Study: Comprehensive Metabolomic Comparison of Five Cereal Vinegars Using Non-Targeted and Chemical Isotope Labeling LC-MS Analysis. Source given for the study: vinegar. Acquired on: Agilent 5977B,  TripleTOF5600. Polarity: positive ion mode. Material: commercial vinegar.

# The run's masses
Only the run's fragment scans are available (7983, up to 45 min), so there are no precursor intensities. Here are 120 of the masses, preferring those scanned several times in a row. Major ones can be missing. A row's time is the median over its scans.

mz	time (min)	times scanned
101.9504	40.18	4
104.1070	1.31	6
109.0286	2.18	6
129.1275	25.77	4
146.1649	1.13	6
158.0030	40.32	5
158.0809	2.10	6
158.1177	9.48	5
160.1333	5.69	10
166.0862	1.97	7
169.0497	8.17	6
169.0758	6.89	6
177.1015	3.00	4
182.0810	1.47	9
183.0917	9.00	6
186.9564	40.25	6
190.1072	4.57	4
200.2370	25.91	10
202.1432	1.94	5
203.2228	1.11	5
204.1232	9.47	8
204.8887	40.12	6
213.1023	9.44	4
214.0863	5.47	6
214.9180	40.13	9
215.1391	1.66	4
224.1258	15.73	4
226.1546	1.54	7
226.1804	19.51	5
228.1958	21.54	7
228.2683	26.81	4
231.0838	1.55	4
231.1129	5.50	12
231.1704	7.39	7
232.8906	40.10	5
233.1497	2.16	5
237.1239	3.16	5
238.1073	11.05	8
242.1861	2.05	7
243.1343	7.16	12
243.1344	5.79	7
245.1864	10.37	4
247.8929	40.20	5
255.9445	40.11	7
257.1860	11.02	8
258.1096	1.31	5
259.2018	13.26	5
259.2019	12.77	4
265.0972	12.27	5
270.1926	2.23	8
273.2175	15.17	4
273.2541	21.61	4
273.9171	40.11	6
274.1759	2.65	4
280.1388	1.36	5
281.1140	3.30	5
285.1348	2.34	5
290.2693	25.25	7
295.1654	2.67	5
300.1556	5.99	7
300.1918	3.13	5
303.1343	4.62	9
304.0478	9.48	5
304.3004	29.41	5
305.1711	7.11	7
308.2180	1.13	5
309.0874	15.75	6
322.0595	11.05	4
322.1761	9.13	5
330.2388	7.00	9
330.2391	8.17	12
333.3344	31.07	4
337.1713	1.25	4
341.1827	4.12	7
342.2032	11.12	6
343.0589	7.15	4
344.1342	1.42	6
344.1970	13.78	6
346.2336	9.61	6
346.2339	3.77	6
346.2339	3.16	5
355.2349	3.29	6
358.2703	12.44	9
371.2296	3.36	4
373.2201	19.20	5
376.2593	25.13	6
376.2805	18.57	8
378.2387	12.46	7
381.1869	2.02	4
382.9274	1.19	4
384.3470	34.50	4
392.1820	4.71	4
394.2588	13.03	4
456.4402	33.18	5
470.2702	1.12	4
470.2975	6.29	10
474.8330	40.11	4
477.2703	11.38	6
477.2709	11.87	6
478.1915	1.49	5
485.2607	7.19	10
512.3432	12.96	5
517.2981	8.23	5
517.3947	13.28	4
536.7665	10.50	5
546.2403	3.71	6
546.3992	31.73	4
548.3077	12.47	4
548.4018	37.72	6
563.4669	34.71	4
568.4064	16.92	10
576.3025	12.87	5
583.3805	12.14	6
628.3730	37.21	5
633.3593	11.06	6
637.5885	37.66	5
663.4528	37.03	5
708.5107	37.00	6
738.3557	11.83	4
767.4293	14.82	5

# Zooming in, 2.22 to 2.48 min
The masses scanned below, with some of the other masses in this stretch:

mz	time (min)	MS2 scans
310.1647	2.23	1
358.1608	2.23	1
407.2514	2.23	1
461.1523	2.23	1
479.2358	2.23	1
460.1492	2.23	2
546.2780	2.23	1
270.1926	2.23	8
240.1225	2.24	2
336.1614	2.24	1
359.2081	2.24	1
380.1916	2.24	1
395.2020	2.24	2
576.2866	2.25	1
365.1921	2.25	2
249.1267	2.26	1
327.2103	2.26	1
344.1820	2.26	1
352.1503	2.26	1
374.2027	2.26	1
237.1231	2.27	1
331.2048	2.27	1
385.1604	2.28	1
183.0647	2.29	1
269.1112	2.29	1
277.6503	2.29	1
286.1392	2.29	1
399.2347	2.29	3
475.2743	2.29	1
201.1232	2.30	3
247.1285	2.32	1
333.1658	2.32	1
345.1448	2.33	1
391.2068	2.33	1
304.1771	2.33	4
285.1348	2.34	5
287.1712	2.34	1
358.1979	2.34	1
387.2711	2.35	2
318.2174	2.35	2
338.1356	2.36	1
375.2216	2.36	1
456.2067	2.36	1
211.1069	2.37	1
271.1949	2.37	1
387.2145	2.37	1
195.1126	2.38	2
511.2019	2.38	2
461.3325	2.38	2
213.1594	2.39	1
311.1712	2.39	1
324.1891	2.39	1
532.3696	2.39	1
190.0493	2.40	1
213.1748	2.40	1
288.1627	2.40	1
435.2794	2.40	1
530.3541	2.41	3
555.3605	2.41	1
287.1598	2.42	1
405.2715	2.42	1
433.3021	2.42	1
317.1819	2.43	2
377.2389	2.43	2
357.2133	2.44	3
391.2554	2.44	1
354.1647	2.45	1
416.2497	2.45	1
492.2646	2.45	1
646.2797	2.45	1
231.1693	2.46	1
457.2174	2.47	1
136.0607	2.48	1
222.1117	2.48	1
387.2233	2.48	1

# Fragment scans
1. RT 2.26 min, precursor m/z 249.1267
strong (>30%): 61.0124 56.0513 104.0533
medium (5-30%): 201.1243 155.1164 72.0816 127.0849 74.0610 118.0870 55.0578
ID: The ion is C10H21N2O3S+. A better scan would help confirm this. Some main peaks are unassigned, so the spectrum may be mixed.

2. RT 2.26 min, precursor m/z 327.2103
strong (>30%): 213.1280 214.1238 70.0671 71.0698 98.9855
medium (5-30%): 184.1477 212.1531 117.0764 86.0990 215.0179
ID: The ion is C16H28N3O4+. What was isolated is the M+1 isotope of that ion.

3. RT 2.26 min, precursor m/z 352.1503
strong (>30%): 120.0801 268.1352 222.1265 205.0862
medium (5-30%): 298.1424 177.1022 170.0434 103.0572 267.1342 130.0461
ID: Tentative composition C16H22N3O6+. Confidence 0.62.
Peak formulas, by exact mass: 120.0801 = C8H10N+ | 177.1022 = C10H13N2O+ | 205.0862 = C12H13O3+ | 222.1265 = C13H18O3+• | 267.1342 = C13H19N2O4+
Structure candidates for C16H21N3O6 [M+H]+, most likely first: Phe-Gly-Glu, NC(Cc1ccccc1)C(=O)NCC(=O)NC(CCC(=O)O)C(=O)O 0.29 | Phe-Glu-Gly, NC(Cc1ccccc1)C(=O)NC(CCC(=O)O)C(=O)NCC(=O)O 0.05 | Gly-Phe-Glu, NCC(=O)NC(Cc1ccccc1)C(=O)NC(CCC(=O)O)C(=O)O 0.04 | something else 0.62

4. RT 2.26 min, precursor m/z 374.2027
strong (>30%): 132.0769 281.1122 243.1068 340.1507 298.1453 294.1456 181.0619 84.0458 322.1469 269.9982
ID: Small ions: 84.0458 C4H6NO+. Often a marker: 84.0458 (glutamate or glutamine fragment); isomers are possible. Formula: undetermined. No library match.

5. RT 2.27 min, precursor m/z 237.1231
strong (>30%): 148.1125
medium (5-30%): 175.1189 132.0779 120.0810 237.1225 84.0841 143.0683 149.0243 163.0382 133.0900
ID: Ion C12H17N2O3+, likely [M+H]+ of C12H16N2O3; structure open. Confidence 0.84.
Peak formulas, by exact mass: 120.0810 = C8H10N+ | 133.0900 = C9H11N+• | 148.1125 = C10H14N+ | 149.0243 = C8H5O3+ | 163.0382 = C9H7O3+ | 237.1225 = C12H17N2O3+ (precursor)

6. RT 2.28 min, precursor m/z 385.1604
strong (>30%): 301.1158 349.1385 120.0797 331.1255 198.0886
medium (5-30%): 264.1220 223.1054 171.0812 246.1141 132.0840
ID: Ion C17H25N2O8+, likely [M+H]+ of C17H24N2O8; structure open. Confidence 0.94. Class: Carboxylic acids and derivatives.
Peak formulas, by exact mass: 171.0812 = C12H11O+ | 198.0886 = C10H14O4+• | 246.1141 = C14H16NO3+ | 264.1220 = C14H18NO4+ | 301.1158 = C13H19NO7+• | 331.1255 = C14H21NO8+• | 349.1385 = C17H21N2O6+
Structure candidates for C17H24N2O8 [M+H]+, most likely first: O=C(O)CNC(=O)C(Cc1ccccc1)NCC(=O)C(O)C(O)C(O)CO (in silico) 0.07 | O=C(O)CNC(=O)C(Cc1ccccc1)NCC1(O)OC(CO)C(O)C1O (in silico) 0.03 | something else 0.90

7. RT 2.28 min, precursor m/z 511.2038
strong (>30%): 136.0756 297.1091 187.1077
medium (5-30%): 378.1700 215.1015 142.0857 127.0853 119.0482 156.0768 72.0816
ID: Ion C22H31N4O10+, likely [M+H]+ of C22H30N4O10; structure open. Confidence 0.97. Class: Polypeptides.
Peak formulas, by exact mass: 72.0816 = C4H10N+ | 136.0756 = C8H10NO+ | 142.0857 = C7H12NO2+ | 156.0768 = C6H10N3O2+ | 187.1077 = C8H15N2O3+ | 215.1015 = C9H15N2O4+ | 297.1091 = C13H17N2O6+
Structure candidates for C22H30N4O10 [M+H]+, most likely first: CC(C)C(NC(=O)C(N)CC(=O)O)C(=O)NC(Cc1ccc(O)cc1)C(=O)NC(CC(=O)O)C(=O)O (in silico) 0.13 | something else 0.87

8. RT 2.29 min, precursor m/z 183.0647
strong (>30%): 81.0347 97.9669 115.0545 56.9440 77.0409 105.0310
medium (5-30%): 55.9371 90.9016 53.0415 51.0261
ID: Ion C9H11O4+, likely [M+H]+ of C9H10O4; structure open. Some main peaks are unassigned, so the spectrum may be mixed.

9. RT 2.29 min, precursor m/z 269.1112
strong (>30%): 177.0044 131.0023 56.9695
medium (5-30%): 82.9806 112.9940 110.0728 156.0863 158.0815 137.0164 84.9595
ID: Tentative composition C10H18N2NaO5+. Another ion of the same compound would help confirm this. Some main peaks are unassigned, so the spectrum may be mixed.

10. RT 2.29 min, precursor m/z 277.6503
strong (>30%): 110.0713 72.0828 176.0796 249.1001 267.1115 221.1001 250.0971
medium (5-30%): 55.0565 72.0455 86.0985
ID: Small ions: 72.0455 C3H6NO+. Formula: undetermined. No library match.

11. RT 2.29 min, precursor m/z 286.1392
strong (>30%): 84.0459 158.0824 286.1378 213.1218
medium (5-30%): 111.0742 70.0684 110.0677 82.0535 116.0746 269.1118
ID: The ion is C12H20N3O5+. A better scan would help confirm this.

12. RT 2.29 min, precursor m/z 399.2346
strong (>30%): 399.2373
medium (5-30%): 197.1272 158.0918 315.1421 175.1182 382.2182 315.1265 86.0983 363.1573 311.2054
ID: [M+H]+ of C17H30N6O5; a weak lead is Pyroglutamylisoleucylarginine, CCC(C)C(NC(=O)C1CCC(=O)N1)C(=O)NC(CCCN=C(N)N)C(=O)O or something close to it. Confidence 0.60.
Peak formulas, by exact mass: 158.0918 = C6H12N3O2+ | 175.1182 = C6H15N4O2+ | 197.1272 = C8H15N5O+• | 311.2054 = C10H27N6O5+ | 315.1421 = C11H19N6O5+ | 399.2373 = C17H31N6O5+ (precursor)
Structure candidates for C17H30N6O5 [M+H]+, most likely first: Pyroglutamylisoleucylarginine, CCC(C)C(NC(=O)C1CCC(=O)N1)C(=O)NC(CCCN=C(N)N)C(=O)O 0.18 | CC(C)CC(NC(=O)C1CCC(=O)N1)C(=O)NC(CCCN=C(N)N)C(=O)O 0.09 | something else 0.73

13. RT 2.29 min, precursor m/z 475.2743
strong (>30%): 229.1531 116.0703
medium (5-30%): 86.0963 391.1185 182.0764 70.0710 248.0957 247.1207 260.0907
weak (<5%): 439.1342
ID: Small ions: 116.0703 C5H10NO2+, 86.0963 C5H12N+. Often a marker: 86.0963 (leucine or isoleucine immonium); isomers are possible. Formula: undetermined. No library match.

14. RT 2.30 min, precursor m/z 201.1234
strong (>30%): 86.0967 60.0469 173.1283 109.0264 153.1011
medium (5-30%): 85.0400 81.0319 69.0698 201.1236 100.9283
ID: Tentative composition C9H17N2O3+. Confidence 0.81. Class: Carboxylic acids and derivatives. Possibly formed in the source.
Peak formulas, by exact mass: 69.0698 = C5H9+ | 85.0400 = C3H5N2O+ | 86.0967 = C5H12N+ | 173.1283 = C8H17N2O2+ | 201.1236 = C9H17N2O3+ (precursor)

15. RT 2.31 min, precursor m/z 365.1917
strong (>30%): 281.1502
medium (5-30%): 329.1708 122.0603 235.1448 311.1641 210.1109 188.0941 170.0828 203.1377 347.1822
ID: Ion C15H29N2O8+, likely [M+H]+ of C15H28N2O8; structure open. Confidence 0.96. Class: Carboxylic acids and derivatives.
Peak formulas, by exact mass: 122.0603 = C7H8NO+ | 170.0828 = C8H12NO3+ | 188.0941 = C11H12N2O+• | 235.1448 = C13H19N2O2+ | 281.1502 = C14H21N2O4+ | 329.1708 = C15H25N2O6+ | 347.1822 = C15H27N2O7+

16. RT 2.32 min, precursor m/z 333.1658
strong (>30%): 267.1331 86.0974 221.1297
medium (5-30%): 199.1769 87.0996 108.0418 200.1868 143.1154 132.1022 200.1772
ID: The ion is C14H25N2O7+. Another ion of the same compound would help confirm this. Confidence 0.94.
Peak formulas, by exact mass: 86.0974 = C5H12N+ | 132.1022 = C6H14NO2+ | 221.1297 = C12H17N2O2+ | 267.1331 = C13H19N2O4+

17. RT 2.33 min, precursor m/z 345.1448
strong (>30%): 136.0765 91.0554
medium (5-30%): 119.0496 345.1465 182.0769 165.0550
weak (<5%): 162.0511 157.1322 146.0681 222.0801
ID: Neutral formula C18H20N2O5 ([M+H]+); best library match Tyr-Tyr, SMILES NC(Cc1ccc(O)cc1)C(=O)NC(Cc1ccc(O)cc1)C(=O)O. No standard was run, so an isomer is possible. Compound class: Organic acids and derivatives > Carboxylic acids and derivatives.
Peak formulas, by exact mass: 91.0554 = C7H7+ benzyl/tropylium | 119.0496 = C8H7O+ | 136.0765 = C8H10NO+ tyrosine immonium | 165.0550 = C9H9O3+ (*C(Cc1ccc(O)cc1)C(=O)O) | 345.1465 = C18H21N2O5+ (precursor)

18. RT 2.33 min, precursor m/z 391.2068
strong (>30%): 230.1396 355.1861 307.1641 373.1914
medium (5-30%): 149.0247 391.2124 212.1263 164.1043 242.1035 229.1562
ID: Ion C17H31N2O8+, likely [M+H]+ of C17H30N2O8; structure open. Confidence 0.97.
Peak formulas, by exact mass: 149.0247 = C8H5O3+ | 229.1562 = C11H21N2O3+ | 230.1396 = C11H20NO4+ | 242.1035 = C11H16NO5+ | 307.1641 = C16H23N2O4+ | 355.1861 = C17H27N2O6+ | 391.2124 = C17H31N2O8+ (precursor)
Structure candidates for C17H30N2O8 [M+H]+, most likely first: CC(C)CC(NCC(=O)C(O)C(O)C(O)CO)C(=O)N1CCCC1C(=O)O (in silico) 0.15 | something else 0.85

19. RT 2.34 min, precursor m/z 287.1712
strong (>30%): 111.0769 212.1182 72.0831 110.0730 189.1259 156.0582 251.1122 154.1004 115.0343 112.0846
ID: Formula: undetermined. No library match.

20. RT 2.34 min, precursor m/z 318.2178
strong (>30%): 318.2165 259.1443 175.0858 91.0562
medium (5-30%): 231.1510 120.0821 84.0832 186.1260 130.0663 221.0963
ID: Neutral losses: C3H9N to 259.1443. Small ions: 130.0663 C9H8N+, 120.0821 C8H10N+. Often a marker: 130.0663 (indole methylene), 120.0821 (phenylalanine immonium); isomers are possible. Formula: undetermined. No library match.

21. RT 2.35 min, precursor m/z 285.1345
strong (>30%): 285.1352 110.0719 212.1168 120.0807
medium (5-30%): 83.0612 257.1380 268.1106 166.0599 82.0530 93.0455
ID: [M+H]+ of C15H16N4O2; a weak lead is CYCLO(-HIS-PHE), O=C1NC(Cc2cnc[nH]2)C(=O)NC1Cc1ccccc1 or something close to it. Confidence 0.69. Class: Carboxylic acids and derivatives.
Peak formulas, by exact mass: 83.0612 = C4H7N2+ | 93.0455 = C5H5N2+ | 110.0719 = C5H8N3+ | 120.0807 = C8H10N+ | 285.1352 = C15H17N4O2+ (precursor)

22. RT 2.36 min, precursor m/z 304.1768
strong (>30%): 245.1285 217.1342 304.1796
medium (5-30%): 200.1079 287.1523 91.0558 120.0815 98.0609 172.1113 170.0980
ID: Likely N=C(N)NCCCC1NC(=O)C(Cc2ccccc2)NC1=O or a close isomer (C15H21N5O2, [M+H]+). Confidence 0.73. Class: Carboxylic acids and derivatives.
Peak formulas, by exact mass: 98.0609 = C5H8NO+ | 120.0815 = C8H10N+ | 170.0980 = C12H12N+ | 172.1113 = C12H14N+ | 200.1079 = C13H14NO+ | 217.1342 = C13H17N2O+ | 245.1285 = C14H17N2O2+ | 287.1523 = C15H19N4O2+ | 304.1796 = C15H22N5O2+ (precursor)

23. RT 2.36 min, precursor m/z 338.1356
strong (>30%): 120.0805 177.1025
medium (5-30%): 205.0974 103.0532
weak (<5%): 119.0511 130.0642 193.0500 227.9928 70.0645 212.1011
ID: Tentative composition C15H20N3O6+. Confidence 0.54.
Peak formulas, by exact mass: 120.0805 = C8H10N+ | 130.0642 = C9H8N+ | 177.1025 = C10H13N2O+ | 205.0974 = C11H13N2O2+
Structure candidates for C15H19N3O6 [M+H]+, most likely first: Gly-Phe-Asp, NCC(=O)NC(Cc1ccccc1)C(=O)NC(CC(=O)O)C(=O)O 0.22 | Phe-Gly-Asp, NC(Cc1ccccc1)C(=O)NCC(=O)NC(CC(=O)O)C(=O)O 0.05 | something else 0.73

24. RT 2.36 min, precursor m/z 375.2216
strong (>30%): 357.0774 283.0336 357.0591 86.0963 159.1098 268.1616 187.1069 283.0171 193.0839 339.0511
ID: Small ions: 86.0963 C5H12N+. Often a marker: 86.0963 (leucine or isoleucine immonium); isomers are possible. Formula: undetermined. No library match.

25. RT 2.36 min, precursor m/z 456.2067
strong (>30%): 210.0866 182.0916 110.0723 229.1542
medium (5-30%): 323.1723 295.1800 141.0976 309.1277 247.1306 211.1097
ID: Tentative composition C19H30N5O8+. The call may need more than this one scan. Confidence 0.56.
Peak formulas, by exact mass: 110.0723 = C5H8N3+ | 182.0916 = C8H12N3O2+ | 210.0866 = C9H12N3O3+ | 211.1097 = C10H15N2O3+ | 229.1542 = C11H21N2O3+ | 247.1306 = C10H19N2O5+

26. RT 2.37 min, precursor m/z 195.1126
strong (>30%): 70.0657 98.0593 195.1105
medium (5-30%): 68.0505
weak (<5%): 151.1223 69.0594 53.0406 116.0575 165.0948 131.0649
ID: Possibly a dimer of the ion at 98.0593. Ranked ion formulas (unconfirmed): C10H15N2O2+, score 0.89. Top candidate: [M+H]+ of C10H14N2O2. Under C10H15N2O2+: assigned product ions: 98.0593 C5H8NO+, 70.0657 C4H8N+, 68.0505 C4H6N+. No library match.

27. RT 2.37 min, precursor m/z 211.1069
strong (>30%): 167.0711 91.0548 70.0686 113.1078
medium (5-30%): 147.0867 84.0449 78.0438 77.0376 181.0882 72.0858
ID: Tentative composition C10H15N2O3+. Possibly formed in the source. Confidence 0.58.
Peak formulas, by exact mass: 77.0376 = C6H5+ | 84.0449 = C4H6NO+ | 91.0548 = C7H7+ | 113.1078 = C6H13N2+ | 167.0711 = C9H11O3+

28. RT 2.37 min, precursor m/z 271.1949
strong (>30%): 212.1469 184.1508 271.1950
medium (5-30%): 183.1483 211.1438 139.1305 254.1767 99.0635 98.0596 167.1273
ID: The ion is C12H24N5O2+. What was isolated is the M+1 isotope of that ion.

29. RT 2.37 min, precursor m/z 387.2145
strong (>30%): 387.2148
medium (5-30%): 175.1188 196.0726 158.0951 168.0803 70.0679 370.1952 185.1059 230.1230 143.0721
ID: Formula: undetermined. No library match.

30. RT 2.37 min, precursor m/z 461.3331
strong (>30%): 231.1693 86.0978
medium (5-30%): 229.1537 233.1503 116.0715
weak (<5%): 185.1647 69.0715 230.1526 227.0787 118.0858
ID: The ion is C22H45N4O6+. Confidence 1.00. Class: Carboxylic acids and derivatives.
Peak formulas, by exact mass: 86.0978 = C5H12N+ | 116.0715 = C5H10NO2+ | 185.1647 = C10H21N2O+ | 229.1537 = C11H21N2O3+ | 231.1693 = C11H23N2O3+ | 233.1503 = C10H21N2O4+

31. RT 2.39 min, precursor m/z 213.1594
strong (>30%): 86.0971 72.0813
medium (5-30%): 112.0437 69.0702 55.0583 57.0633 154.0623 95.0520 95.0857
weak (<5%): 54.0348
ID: Ion C11H21N2O2+, likely [M+H]+ of C11H20N2O2; structure open. Confidence 0.86. Class: Carboxylic acids and derivatives.
Peak formulas, by exact mass: 69.0702 = C5H9+ | 72.0813 = C4H10N+ | 86.0971 = C5H12N+ | 95.0857 = C7H11+
Structure candidates for C11H20N2O2 [M+H]+, most likely first: 3-[(2S)-butan-2-yl]-6-propan-2-ylpiperazine-2,5-dione, CCC(C)C1NC(=O)C(C(C)C)NC1=O 0.18 | something else 0.82

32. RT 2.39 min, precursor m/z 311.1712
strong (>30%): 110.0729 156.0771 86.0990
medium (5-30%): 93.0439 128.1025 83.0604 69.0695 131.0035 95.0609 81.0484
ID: Ion C14H23N4O4+, likely [M+H]+ of C14H22N4O4; structure open. Confidence 0.98.
Peak formulas, by exact mass: 69.0695 = C5H9+ | 83.0604 = C4H7N2+ | 93.0439 = C5H5N2+ | 95.0609 = C5H7N2+ | 156.0771 = C6H10N3O2+

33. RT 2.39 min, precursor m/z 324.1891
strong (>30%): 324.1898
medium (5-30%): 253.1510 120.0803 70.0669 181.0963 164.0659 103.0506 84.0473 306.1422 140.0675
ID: Ion C14H27N3NaO4+, likely [M+Na]+ of C14H27N3O4; structure open. Another ion of the same compound would help confirm this. Confidence 0.92.
Peak formulas, by exact mass: 103.0506 = C3H7N2O2+ | 120.0803 = C8H10N+ | 164.0659 = C4H10N3O4+ | 253.1510 = C11H22N2NaO3+ | 324.1898 = C14H27N3NaO4+ (precursor)

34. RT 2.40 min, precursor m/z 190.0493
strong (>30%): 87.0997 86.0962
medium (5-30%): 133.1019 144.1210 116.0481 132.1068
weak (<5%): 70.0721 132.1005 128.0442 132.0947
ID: Formula: undetermined. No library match.

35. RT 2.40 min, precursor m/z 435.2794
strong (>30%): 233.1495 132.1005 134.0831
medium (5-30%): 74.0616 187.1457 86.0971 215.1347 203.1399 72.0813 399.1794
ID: Small ions: 86.0971 C5H12N+, 72.0813 C4H10N+. Often a marker: 86.0971 (leucine or isoleucine immonium); isomers are possible. Formula: undetermined. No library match.

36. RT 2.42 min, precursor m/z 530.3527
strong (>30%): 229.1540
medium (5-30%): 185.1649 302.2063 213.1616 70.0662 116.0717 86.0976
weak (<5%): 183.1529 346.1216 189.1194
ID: Small ions: 116.0717 C5H10NO2+, 86.0976 C5H12N+, 70.0662 C4H8N+. Formula: undetermined. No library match.

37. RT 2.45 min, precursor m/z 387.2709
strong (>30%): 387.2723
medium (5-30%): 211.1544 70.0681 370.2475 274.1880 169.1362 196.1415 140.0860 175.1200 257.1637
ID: Ion C17H35N6O4+, likely [M+H]+ of C17H34N6O4; structure open. Confidence 0.95. Class: Polypeptides.
Peak formulas, by exact mass: 175.1200 = C6H15N4O2+ | 196.1415 = C5H18N5O3+ | 211.1544 = C10H19N4O+ | 274.1880 = C11H24N5O3+ | 370.2475 = C17H32N5O4+ | 387.2723 = C17H35N6O4+ (precursor)
Structure candidates for C17H34N6O4 [M+H]+, most likely first: Arg-Val-Ile, CCC(C)C(NC(=O)C(NC(=O)C(N)CCCN=C(N)N)C(C)C)C(=O)O 0.16 | Arg-Val-Leu, CC(C)CC(NC(=O)C(NC(=O)C(N)CCCN=C(N)N)C(C)C)C(=O)O 0.05 | something else 0.79

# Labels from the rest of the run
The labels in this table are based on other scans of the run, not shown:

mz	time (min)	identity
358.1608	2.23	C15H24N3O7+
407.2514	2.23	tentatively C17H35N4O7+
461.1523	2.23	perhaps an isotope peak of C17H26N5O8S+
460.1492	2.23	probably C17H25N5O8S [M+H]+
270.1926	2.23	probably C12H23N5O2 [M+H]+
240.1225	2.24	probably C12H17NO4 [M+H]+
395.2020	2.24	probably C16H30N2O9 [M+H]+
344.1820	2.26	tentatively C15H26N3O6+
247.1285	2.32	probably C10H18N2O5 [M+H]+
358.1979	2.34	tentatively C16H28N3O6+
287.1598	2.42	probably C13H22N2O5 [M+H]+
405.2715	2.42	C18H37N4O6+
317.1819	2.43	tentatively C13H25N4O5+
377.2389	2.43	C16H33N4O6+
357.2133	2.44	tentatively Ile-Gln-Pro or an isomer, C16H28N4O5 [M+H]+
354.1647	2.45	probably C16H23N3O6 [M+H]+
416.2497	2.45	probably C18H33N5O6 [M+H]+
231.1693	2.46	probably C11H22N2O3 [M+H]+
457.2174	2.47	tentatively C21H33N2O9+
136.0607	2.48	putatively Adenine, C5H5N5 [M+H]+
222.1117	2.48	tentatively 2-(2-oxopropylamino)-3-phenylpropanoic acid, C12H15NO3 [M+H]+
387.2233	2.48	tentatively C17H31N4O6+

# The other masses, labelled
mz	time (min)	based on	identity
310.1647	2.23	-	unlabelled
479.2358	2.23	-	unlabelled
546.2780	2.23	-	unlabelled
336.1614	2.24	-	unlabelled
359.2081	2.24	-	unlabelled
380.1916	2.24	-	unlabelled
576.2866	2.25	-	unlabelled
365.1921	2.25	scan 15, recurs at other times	probably C15H28N2O8 [M+H]+ (perhaps background, or a peak's tail)
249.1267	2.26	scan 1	probably C10H21N2O3S+ (the spectrum may be mixed)
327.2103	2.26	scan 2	perhaps an isotope peak of C16H28N3O4+
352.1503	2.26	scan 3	tentatively C16H22N3O6+
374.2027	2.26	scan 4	unlabelled
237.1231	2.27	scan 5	probably C12H16N2O3 [M+H]+
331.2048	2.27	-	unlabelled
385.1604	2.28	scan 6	probably C17H24N2O8 [M+H]+
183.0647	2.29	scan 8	probably C9H10O4 [M+H]+ (the spectrum may be mixed)
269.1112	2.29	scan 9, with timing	probably [M+Na]+ of the molecule that gives 247.1285 (C10H18N2O5)
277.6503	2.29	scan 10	unlabelled
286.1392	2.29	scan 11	probably C12H20N3O5+
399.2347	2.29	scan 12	tentatively Pyroglutamylisoleucylarginine or an isomer, C17H30N6O5 [M+H]+
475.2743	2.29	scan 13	unlabelled
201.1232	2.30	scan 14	tentatively C9H17N2O3+
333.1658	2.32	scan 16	probably C14H25N2O7+
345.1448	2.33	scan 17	putatively Tyr-Tyr, C18H20N2O5 [M+H]+
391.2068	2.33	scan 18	probably C17H30N2O8 [M+H]+
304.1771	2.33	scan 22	likely N=C(N)NCCCC1NC(=O)C(Cc2ccccc2)NC1=O or an isomer, C15H21N5O2 [M+H]+
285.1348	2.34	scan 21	tentatively CYCLO(-HIS-PHE) or an isomer, C15H16N4O2 [M+H]+
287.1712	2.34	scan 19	unlabelled
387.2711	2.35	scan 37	probably C17H34N6O4 [M+H]+
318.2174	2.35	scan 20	unlabelled
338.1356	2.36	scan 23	tentatively C15H20N3O6+
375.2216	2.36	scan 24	unlabelled
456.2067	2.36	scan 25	tentatively C19H30N5O8+
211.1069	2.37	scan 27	tentatively C10H15N2O3+
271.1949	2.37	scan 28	perhaps an isotope peak of C12H24N5O2+
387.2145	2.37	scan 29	unlabelled
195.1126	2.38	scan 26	unlabelled
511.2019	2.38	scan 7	probably C22H30N4O10 [M+H]+
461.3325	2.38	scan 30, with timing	probably [2M+H]+ of the molecule that gives 231.1693 (C11H22N2O3)
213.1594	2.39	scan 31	probably C11H20N2O2 [M+H]+
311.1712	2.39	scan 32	probably C14H22N4O4 [M+H]+
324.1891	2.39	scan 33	probably C14H27N3O4 [M+Na]+
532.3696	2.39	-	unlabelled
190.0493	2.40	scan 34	unlabelled
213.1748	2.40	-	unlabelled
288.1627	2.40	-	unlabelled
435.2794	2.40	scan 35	unlabelled
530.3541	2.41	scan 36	unlabelled
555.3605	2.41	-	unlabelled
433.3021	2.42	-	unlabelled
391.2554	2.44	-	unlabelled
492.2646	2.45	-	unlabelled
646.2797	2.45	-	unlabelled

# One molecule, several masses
- At 2.32 min, 2 masses probably come from one molecule, C10H18N2O5: 247.1285 [M+H]+ and 269.1112 [M+Na]+.
- At 2.46 min, 2 masses probably come from one molecule, C11H22N2O3: 231.1693 [M+H]+ and 461.3325 [2M+H]+.